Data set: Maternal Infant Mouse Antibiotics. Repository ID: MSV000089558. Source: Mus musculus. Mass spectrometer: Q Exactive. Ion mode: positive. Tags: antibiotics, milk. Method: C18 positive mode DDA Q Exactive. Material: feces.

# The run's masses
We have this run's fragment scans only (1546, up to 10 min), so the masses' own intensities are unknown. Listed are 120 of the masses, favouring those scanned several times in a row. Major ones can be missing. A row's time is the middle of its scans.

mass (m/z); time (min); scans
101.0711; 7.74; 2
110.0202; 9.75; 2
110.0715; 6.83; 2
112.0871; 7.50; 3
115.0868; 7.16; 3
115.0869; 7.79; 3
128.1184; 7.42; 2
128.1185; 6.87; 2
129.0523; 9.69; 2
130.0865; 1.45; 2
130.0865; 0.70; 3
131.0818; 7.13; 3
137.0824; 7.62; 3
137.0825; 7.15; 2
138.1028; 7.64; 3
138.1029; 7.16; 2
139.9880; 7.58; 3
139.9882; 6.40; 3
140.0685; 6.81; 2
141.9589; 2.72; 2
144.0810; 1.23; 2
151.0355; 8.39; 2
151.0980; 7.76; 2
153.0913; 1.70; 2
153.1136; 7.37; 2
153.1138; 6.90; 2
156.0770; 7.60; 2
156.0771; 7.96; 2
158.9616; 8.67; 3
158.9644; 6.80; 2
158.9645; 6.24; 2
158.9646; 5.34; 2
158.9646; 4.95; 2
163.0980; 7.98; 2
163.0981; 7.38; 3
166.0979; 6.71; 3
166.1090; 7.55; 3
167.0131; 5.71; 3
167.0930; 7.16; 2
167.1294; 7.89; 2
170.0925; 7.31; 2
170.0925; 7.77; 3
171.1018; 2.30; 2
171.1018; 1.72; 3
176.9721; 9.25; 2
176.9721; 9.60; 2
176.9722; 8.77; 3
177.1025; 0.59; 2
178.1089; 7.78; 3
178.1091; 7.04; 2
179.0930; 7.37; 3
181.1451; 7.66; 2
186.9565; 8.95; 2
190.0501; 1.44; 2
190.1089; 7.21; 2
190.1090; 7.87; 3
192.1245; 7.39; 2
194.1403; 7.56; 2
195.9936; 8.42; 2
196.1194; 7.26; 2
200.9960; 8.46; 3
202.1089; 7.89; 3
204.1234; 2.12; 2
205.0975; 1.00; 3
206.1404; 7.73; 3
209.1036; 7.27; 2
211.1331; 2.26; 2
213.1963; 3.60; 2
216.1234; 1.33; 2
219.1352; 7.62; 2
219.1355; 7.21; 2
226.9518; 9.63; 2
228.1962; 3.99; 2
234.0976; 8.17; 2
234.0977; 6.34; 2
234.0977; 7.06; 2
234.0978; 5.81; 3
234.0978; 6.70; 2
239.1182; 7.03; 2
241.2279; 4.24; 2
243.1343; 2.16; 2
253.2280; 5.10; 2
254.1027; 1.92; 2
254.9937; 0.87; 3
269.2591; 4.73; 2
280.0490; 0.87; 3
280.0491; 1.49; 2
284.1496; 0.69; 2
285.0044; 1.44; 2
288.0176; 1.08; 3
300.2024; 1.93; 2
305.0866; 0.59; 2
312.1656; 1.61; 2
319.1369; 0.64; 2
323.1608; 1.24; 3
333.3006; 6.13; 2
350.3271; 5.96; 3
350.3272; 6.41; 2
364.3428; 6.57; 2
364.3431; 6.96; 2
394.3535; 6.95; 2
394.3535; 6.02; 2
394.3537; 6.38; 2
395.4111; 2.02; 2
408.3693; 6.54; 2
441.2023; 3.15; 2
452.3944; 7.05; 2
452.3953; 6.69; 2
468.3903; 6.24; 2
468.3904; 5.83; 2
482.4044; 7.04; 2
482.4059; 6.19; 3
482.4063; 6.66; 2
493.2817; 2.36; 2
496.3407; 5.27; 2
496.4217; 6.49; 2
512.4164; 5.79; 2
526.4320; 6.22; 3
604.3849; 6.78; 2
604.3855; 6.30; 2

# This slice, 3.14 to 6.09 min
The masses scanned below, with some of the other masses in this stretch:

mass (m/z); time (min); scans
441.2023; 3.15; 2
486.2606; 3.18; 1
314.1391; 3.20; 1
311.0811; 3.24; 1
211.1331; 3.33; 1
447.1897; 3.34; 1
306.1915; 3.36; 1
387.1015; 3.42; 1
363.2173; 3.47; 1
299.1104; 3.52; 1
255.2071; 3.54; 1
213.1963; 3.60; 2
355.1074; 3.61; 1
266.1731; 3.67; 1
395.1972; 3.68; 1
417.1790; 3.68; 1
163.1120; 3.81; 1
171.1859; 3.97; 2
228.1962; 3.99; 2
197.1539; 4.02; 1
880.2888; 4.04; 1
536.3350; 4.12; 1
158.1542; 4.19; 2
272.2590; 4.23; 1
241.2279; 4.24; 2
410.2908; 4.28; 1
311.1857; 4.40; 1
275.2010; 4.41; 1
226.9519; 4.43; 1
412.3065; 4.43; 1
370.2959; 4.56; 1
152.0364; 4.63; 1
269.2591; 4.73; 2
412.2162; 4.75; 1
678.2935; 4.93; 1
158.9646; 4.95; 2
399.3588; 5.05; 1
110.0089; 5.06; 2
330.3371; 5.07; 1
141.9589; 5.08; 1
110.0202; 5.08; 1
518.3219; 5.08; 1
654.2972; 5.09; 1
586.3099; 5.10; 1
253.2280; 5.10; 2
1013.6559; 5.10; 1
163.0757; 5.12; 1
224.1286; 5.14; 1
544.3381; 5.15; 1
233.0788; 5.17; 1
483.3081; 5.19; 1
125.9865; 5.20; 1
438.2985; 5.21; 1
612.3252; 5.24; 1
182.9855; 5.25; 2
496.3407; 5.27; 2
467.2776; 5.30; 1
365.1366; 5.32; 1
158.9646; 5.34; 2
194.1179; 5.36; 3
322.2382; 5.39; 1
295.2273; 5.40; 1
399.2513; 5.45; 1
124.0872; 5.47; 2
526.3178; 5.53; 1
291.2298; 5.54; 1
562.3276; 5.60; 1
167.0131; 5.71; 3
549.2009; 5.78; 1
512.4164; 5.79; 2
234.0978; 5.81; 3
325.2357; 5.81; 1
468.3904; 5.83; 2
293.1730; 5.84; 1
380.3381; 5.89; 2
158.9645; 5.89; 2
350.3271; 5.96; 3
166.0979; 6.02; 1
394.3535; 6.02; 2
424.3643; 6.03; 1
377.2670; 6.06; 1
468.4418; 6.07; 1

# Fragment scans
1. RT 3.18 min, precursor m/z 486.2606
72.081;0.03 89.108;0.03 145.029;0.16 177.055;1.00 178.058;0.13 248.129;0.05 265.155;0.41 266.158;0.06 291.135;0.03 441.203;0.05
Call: Tentative composition C26H36N3O6+. This ion alone may not settle the call. Estimated probability 0.77.
Annotated peaks:
  441.203: C24H29N2O6+ (C2H7N lost)
  265.155: C14H21N2O3+
  248.129: C14H18NO3+
  177.055: C10H9O3+
  145.029: C9H5O2+

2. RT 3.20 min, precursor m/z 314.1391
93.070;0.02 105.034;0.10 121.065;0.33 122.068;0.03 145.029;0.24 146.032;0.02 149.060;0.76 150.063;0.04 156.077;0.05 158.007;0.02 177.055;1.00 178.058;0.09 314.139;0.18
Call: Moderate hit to feruloyltyramine, COc1cc(C=CC(=O)NCCc2ccc(O)cc2)ccc1O; C18H19NO4 as [M+H]+. The formula is firmer than the structure.
Annotated peaks:
  314.139: C18H20NO4+ (precursor)
  177.055: C10H9O3+
  149.060: C9H9O2+
  145.029: C9H5O2+
  121.065: C8H9O+
  93.070: C7H9+

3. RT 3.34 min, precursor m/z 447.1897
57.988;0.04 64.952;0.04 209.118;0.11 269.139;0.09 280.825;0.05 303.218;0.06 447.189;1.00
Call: Ion C24H28N2NaO5+, likely [M+Na]+ of C24H28N2O5; structure open. Estimated probability 0.93. Likely class: Cinnamic acids and derivatives. This ion alone may not settle the call.
Annotated peaks:
  447.189: C24H28N2NaO5+ (precursor)
  269.139: C14H21O5+
  209.118: C12H17O3+

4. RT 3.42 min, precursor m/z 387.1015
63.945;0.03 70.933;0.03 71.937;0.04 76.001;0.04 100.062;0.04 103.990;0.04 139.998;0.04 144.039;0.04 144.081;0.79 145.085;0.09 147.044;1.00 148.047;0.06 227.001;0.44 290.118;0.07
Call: Ion C19H19N2O5S+, likely [M+H]+ of C19H18N2O5S; structure open. Estimated probability 0.98.
Annotated peaks:
  290.118: C19H16NO2+ (H3NO3S lost)
  227.001: C9H7O5S+
  147.044: C9H7O2+
  144.081: C10H10N+
Ranked candidates for C19H18N2O5S [M+H]+:
  O=C(C=Cc1ccc(OS(=O)(=O)O)cc1)NCCc1c[nH]c2ccccc12 (in silico): 0.22
  not listed: 0.78

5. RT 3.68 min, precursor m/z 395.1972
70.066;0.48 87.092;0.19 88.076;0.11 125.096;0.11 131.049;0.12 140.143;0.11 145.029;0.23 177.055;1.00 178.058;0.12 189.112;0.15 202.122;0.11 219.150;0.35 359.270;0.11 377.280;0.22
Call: Ion C23H27N2O4+, likely [M+H]+ of C23H26N2O4; structure open. Estimated probability 0.95. Likely class: Cinnamic acids and derivatives.
Annotated peaks:
  219.150: C13H19N2O+
  202.122: C13H16NO+
  189.112: C9H17O4+
  177.055: C10H9O3+
  145.029: C9H5O2+
  140.143: C9H18N+
  131.049: C9H7O+
  125.096: C8H13O+
  88.076: C4H10NO+
  87.092: C4H11N2+
  70.066: C4H8N+
Ranked candidates for C23H26N2O4 [M+H]+:
  COc1cc(C=CC(=O)NCCCCNC(=O)C=Cc2ccccc2)ccc1O (in silico): 0.11
  COc1cc(C=CC(=O)N(CCCCN)C(=O)C=Cc2ccccc2)ccc1O (in silico): 0.06
  not listed: 0.83

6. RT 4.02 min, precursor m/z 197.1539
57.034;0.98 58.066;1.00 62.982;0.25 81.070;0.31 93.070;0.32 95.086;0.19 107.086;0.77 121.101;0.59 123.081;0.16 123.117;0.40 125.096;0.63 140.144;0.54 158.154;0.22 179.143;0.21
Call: Composition C12H21O2+; not identified further. Estimated probability 0.99.
Annotated peaks:
  179.143: C12H19O+ (H2O lost)
  125.096: C8H13O+ (C4H8O lost)
  123.117: C9H15+ (C3H6O2 lost)
  123.081: C8H11O+ (C4H10O lost)
  121.101: C9H13+ (C3H8O2 lost)
  107.086: C8H11+ (C4H10O2 lost)
  95.086: C7H11+
  93.070: C7H9+
  81.070: C6H9+
  57.034: C3H5O+

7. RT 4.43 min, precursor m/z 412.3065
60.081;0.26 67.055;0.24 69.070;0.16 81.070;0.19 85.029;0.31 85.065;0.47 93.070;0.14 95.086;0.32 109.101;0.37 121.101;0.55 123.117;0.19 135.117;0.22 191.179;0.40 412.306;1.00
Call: acylcarnitine; CAR 16:2;O; C23H41NO5; [M+H]+.
Annotated peaks:
  412.306: C23H42NO5+ (precursor)
  191.179: C14H23+
  135.117: C10H15+
  123.117: C9H15+
  121.101: C9H13+
  109.101: C8H13+
  95.086: C7H11+
  93.070: C7H9+
  85.065: C5H9O+
  85.029: C4H5O2+
  81.070: C6H9+
  69.070: C5H9+
  67.055: C5H7+
  60.081: C3H10N+

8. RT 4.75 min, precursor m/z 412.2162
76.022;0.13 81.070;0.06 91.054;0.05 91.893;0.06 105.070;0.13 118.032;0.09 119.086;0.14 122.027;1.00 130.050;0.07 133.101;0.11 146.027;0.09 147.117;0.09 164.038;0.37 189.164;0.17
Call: Ion C21H34NO5S+, likely [M+H]+ of C21H33NO5S; structure open. Estimated probability 0.93. Likely class: Carboxylic acids and derivatives.
Annotated peaks:
  189.164: C14H21+
  164.038: C5H10NO3S+
  147.117: C11H15+
  146.027: C5H8NO2S+
  133.101: C10H13+
  130.050: C5H8NO3+
  122.027: C3H8NO2S+
  119.086: C9H11+
  118.032: C4H8NOS+
  105.070: C8H9+
  91.054: C7H7+
  81.070: C6H9+
  76.022: C2H6NS+
Ranked candidates for C21H33NO5S [M+H]+:
  CCCCCCCC=CC=CC=CC(CC(=O)O)SCC(NC(C)=O)C(=O)O (in silico): 0.14
  CCCCCC=CC=CC=CC(CCCC(=O)O)SCC(NC(C)=O)C(=O)O (in silico): 0.03
  not listed: 0.83

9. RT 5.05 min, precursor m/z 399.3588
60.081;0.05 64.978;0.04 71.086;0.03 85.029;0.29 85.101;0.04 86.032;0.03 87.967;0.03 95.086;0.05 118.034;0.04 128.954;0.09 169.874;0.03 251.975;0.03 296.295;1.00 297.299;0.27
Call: [M+H]+ of C23H46N2O3; probably pendecamaine, CCCCCCCCCCCCCCCC(=O)NCCC[N+](C)(C)CC(=O)[O-] or a near isomer. Estimated probability 0.79. Likely class: Carboxylic acids and derivatives.
Annotated peaks:
  296.295: C19H38NO+
  95.086: C7H11+
  85.101: C6H13+
  85.029: C4H5O2+
  60.081: C3H10N+

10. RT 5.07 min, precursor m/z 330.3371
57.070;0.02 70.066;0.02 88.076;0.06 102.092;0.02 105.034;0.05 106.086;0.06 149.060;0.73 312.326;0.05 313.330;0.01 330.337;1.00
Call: Ion C20H44NO2+, likely [M+NH4]+ of C20H40O2; structure open.

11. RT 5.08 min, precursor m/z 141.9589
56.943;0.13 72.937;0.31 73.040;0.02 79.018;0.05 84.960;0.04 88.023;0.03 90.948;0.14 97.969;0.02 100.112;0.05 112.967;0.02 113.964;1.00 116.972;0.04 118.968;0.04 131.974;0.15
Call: Reads as inorganic or metal-containing ion. Estimated probability 0.80.

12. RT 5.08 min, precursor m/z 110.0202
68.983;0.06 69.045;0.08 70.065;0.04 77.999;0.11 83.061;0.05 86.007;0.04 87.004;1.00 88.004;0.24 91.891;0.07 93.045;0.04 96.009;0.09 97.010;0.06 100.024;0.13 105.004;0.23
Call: Reads as inorganic or metal-containing ion. Estimated probability 0.91.

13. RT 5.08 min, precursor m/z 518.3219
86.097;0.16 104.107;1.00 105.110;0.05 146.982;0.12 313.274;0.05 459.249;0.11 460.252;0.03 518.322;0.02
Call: Lipid LPC 16:0 (C24H50NO7P, [M+Na]+), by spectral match. (lysophosphatidylcholine).
Annotated peaks:
  518.322: C24H50NNaO7P+ (precursor)
  459.249: C21H41NaO7P+ (C3H9N lost)
  313.274: C19H37O3+
  146.982: C2H5NaO4P+
  104.107: C5H14NO+
  86.097: C5H12N+

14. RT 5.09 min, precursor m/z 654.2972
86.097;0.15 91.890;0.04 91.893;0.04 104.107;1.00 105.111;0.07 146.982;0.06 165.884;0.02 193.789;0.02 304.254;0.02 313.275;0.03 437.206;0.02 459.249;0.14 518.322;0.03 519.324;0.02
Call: By mass alone: 104.107 C5H14NO+, 86.097 C5H12N+. Commonly read as 104.107 (choline), though other structures fit.

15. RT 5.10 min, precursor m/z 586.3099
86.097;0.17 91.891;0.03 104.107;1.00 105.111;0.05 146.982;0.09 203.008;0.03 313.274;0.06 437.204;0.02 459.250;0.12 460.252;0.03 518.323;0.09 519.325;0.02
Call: By mass alone: 104.107 C5H14NO+, 86.097 C5H12N+. Commonly read as 104.107 (choline), 86.097 (leucine or isoleucine immonium), though other structures fit.

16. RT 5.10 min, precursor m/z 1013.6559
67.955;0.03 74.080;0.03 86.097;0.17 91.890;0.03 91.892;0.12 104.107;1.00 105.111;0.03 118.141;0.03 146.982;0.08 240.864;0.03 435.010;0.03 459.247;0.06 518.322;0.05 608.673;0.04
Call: Appears at about the same time as scan 13, and the two masses fit one molecule, C24H50NO7P, as [M+Na]+ there and [2M+Na]+ here. So this ion is probably C48H100N2NaO14P2+.
Annotated peaks:
  518.322: C24H50NNaO7P+
  146.982: C2H5NaO4P+
  104.107: C5H14NO+
  86.097: C5H12N+

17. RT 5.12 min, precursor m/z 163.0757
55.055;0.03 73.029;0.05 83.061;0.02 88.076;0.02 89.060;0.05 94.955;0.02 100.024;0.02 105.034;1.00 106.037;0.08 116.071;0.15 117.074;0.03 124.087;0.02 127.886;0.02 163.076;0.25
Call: Composition C10H11O2+; not identified further. This scan alone may not settle the call. Estimated probability 0.95.
Annotated peaks:
  163.076: C10H11O2+ (precursor)
  105.034: C7H5O+ (C3H6O lost)
  73.029: C3H5O2+ (C7H6 lost)
Ranked candidates for C10H10O2 [M+H]+:
  Benzoylacetone, CC(=O)CC(=O)c1ccccc1: 0.35
  Allyl benzoate, C=CCOC(=O)c1ccccc1: 0.16
  not listed: 0.49

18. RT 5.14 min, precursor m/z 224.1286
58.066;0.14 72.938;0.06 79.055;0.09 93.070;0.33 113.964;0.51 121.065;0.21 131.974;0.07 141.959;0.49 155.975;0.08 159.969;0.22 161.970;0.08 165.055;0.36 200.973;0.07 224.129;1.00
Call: Composition C12H18NO3+; not identified further.

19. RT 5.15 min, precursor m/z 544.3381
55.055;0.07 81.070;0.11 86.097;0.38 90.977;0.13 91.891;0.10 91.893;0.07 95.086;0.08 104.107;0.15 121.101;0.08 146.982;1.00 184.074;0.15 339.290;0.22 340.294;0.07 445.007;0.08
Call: Probably LPC 18:1, C26H52NO7P, as [M+Na]+. Estimated probability 0.85.
Annotated peaks:
  339.290: C21H39O3+
  146.982: C2H5NaO4P+
  121.101: C9H13+
  104.107: C5H14NO+
  95.086: C7H11+
  86.097: C5H12N+
  81.070: C6H9+
  55.055: C4H7+

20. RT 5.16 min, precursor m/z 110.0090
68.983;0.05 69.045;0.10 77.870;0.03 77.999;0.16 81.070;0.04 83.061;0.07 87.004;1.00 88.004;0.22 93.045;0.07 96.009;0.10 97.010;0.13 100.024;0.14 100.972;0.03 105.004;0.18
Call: Reads as magnesium adduct ion (MgC3H4NO2+). Estimated probability 0.94.

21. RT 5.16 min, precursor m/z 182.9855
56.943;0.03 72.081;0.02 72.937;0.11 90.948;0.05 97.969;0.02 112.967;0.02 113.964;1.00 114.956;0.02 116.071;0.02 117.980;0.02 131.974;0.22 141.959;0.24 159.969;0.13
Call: Reads as inorganic or metal-containing ion. Estimated probability 0.80.

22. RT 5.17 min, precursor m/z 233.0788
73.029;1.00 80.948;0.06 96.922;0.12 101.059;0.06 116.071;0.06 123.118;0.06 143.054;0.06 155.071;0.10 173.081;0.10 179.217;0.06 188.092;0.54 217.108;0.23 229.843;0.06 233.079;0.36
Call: By mass alone: 155.071 C8H11O3+, 116.071 C5H10NO2+, 101.059 C5H9O2+, 73.029 C3H5O2+.

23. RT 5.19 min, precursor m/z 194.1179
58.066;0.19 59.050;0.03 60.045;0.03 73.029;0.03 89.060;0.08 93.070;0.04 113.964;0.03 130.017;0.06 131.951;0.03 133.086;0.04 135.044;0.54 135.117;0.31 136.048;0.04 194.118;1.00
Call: Tentative composition C11H16NO2+. Estimated probability 0.80.
Annotated peaks:
  194.118: C11H16NO2+ (precursor)
  135.117: C10H15+ (CHNO2 lost)
  135.044: C8H7O2+ (C3H9N lost)
  93.070: C7H9+
  73.029: C3H5O2+
  60.045: C2H6NO+
  59.050: C3H7O+
  58.066: C3H8N+

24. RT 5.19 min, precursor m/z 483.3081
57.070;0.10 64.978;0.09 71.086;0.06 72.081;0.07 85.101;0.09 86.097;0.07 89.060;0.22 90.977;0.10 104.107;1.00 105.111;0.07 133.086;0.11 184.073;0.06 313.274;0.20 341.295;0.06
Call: Composition C28H44NaO5+; not identified further. This ion alone may not settle the call. Some main peaks are unassigned, so the spectrum may be mixed.

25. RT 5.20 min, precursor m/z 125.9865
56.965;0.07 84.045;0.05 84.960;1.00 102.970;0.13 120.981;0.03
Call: Reads as calcium adduct ion (CaC3H4NO2+). Estimated probability 0.65.

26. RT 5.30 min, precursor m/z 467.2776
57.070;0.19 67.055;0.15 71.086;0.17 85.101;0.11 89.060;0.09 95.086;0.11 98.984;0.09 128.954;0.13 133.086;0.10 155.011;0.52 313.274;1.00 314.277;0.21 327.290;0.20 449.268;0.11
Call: Composition C22H44O8P+; not identified further. Estimated probability 0.92.
Annotated peaks:
  449.268: C22H42O7P+ (H2O lost)
  327.290: C20H39O3+
  313.274: C19H37O3+
  155.011: C3H8O5P+
  133.086: C6H13O3+
  98.984: H4O4P+
  95.086: C7H11+
  89.060: C4H9O2+
  85.101: C6H13+
  71.086: C5H11+
  67.055: C5H7+
  57.070: C4H9+

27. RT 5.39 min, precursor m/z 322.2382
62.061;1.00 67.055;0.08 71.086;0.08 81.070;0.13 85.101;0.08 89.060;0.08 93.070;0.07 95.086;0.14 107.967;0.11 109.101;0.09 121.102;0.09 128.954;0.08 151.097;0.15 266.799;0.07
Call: Composition C19H32NO3+; not identified further. Estimated probability 0.98.
Annotated peaks:
  121.102: C9H13+
  109.101: C8H13+
  95.086: C7H11+
  93.070: C7H9+
  85.101: C6H13+
  81.070: C6H9+
  71.086: C5H11+
  67.055: C5H7+
  62.061: C2H8NO+

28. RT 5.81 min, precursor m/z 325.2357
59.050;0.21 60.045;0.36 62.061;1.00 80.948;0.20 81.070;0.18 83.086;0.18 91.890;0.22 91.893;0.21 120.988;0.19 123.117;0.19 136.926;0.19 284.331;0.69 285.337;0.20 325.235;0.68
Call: By mass alone: 123.117 C9H15+, 83.086 C6H11+, 81.070 C6H9+, 62.061 C2H8NO+, 60.045 C2H6NO+.

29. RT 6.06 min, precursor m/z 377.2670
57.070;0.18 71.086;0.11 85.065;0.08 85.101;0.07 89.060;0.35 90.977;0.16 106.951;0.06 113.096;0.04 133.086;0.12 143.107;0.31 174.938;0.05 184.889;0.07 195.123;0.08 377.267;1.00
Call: Composition C21H38NaO4+; not identified further. This ion alone may not settle the call. Estimated probability 0.97.
Annotated peaks:
  377.267: C21H38NaO4+ (precursor)
  143.107: C8H15O2+
  113.096: C7H13O+
  85.101: C6H13+
  85.065: C5H9O+
  71.086: C5H11+
  57.070: C4H9+

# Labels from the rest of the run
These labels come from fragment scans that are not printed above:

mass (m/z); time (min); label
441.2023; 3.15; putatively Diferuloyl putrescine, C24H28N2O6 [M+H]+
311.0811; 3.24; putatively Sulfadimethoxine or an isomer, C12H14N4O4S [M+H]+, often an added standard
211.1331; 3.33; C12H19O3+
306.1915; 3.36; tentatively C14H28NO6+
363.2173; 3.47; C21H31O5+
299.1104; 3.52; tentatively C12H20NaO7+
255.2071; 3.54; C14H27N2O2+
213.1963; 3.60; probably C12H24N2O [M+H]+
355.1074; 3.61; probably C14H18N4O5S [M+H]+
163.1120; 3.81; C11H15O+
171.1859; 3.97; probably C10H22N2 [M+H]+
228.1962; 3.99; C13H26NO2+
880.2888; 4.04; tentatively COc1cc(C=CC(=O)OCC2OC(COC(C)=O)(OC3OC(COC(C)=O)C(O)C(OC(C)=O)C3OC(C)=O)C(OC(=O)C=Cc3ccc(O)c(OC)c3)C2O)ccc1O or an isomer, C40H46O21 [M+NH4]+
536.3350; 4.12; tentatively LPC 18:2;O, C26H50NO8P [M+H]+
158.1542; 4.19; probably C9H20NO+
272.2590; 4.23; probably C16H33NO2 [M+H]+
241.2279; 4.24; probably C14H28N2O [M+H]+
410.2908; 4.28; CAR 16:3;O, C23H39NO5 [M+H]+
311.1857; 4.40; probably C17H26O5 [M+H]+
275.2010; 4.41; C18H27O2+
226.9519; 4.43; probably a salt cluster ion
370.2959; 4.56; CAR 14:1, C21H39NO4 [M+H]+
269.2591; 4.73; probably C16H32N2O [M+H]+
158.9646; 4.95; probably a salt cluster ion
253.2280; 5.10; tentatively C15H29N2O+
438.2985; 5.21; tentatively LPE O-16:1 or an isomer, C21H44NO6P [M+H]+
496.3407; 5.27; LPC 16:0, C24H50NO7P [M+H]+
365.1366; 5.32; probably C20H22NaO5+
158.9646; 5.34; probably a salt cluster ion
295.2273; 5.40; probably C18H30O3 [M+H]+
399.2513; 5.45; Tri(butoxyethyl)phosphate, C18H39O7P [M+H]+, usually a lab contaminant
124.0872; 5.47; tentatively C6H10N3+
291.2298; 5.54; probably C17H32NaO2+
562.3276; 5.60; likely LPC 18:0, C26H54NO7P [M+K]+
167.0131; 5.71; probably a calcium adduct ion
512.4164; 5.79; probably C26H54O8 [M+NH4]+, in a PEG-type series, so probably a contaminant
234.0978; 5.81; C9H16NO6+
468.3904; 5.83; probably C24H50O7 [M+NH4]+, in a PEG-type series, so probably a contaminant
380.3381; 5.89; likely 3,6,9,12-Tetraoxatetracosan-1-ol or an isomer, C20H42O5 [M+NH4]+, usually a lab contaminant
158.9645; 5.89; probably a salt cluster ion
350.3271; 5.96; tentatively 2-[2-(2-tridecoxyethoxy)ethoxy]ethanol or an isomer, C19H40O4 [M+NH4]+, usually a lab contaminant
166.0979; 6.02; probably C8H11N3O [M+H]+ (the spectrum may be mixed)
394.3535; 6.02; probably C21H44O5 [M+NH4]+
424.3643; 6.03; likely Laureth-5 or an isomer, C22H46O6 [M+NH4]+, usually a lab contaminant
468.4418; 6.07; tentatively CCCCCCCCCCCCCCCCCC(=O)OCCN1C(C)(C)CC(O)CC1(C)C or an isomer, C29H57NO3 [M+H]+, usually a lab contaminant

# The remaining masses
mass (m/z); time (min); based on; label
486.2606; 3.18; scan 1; tentatively C26H36N3O6+
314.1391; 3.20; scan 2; tentatively feruloyltyramine or an isomer, C18H19NO4 [M+H]+
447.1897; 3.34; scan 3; probably C24H28N2O5 [M+Na]+
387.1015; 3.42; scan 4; probably C19H18N2O5S [M+H]+
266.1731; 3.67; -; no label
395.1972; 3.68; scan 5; probably C23H26N2O4 [M+H]+
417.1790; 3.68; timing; probably [M+Na]+ of the molecule that gives 395.1972 (C23H26N2O4)
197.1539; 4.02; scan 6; C12H21O2+
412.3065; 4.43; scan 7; CAR 16:2;O, C23H41NO5 [M+H]+
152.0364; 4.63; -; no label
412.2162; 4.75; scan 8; probably C21H33NO5S [M+H]+
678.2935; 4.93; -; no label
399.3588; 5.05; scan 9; likely pendecamaine or an isomer, C23H46N2O3 [M+H]+, usually a lab contaminant
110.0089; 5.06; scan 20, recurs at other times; probably a magnesium adduct ion (perhaps background, or a peak's tail)
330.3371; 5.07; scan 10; probably C20H40O2 [M+NH4]+
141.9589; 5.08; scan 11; probably an inorganic or metal-containing ion
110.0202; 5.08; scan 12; probably an inorganic or metal-containing ion
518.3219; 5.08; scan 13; putatively LPC 16:0, C24H50NO7P [M+Na]+
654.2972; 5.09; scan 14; no label
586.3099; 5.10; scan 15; no label
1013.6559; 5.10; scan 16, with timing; probably [2M+Na]+ of the molecule that gives 518.3219 (putatively LPC 16:0)
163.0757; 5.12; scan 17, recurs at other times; probably C10H11O2+ (perhaps background, or a peak's tail)
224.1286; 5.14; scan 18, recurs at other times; probably C12H18NO3+ (perhaps background, or a peak's tail)
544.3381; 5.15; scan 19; likely LPC 18:1, C26H52NO7P [M+Na]+
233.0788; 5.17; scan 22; no label
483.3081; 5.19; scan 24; probably C28H44NaO5+ (the spectrum may be mixed)
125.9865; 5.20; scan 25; probably a calcium adduct ion
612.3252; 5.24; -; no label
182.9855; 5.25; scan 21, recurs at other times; probably an inorganic or metal-containing ion (perhaps background, or a peak's tail)
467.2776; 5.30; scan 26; C22H44O8P+
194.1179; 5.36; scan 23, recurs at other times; tentatively C11H16NO2+ (perhaps background, or a peak's tail)
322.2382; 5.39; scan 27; C19H32NO3+
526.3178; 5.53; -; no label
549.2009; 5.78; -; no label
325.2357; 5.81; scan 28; no label
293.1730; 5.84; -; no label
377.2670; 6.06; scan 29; probably C21H38NaO4+

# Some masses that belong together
- At 3.68 min, 2 masses probably come from one molecule, C23H26N2O4: 395.1972 [M+H]+ and 417.1790 [M+Na]+.
- At 5.08 min, 2 masses probably come from one molecule, putatively LPC 16:0 (C24H50NO7P): 518.3219 [M+Na]+ and 1013.6559 [2M+Na]+.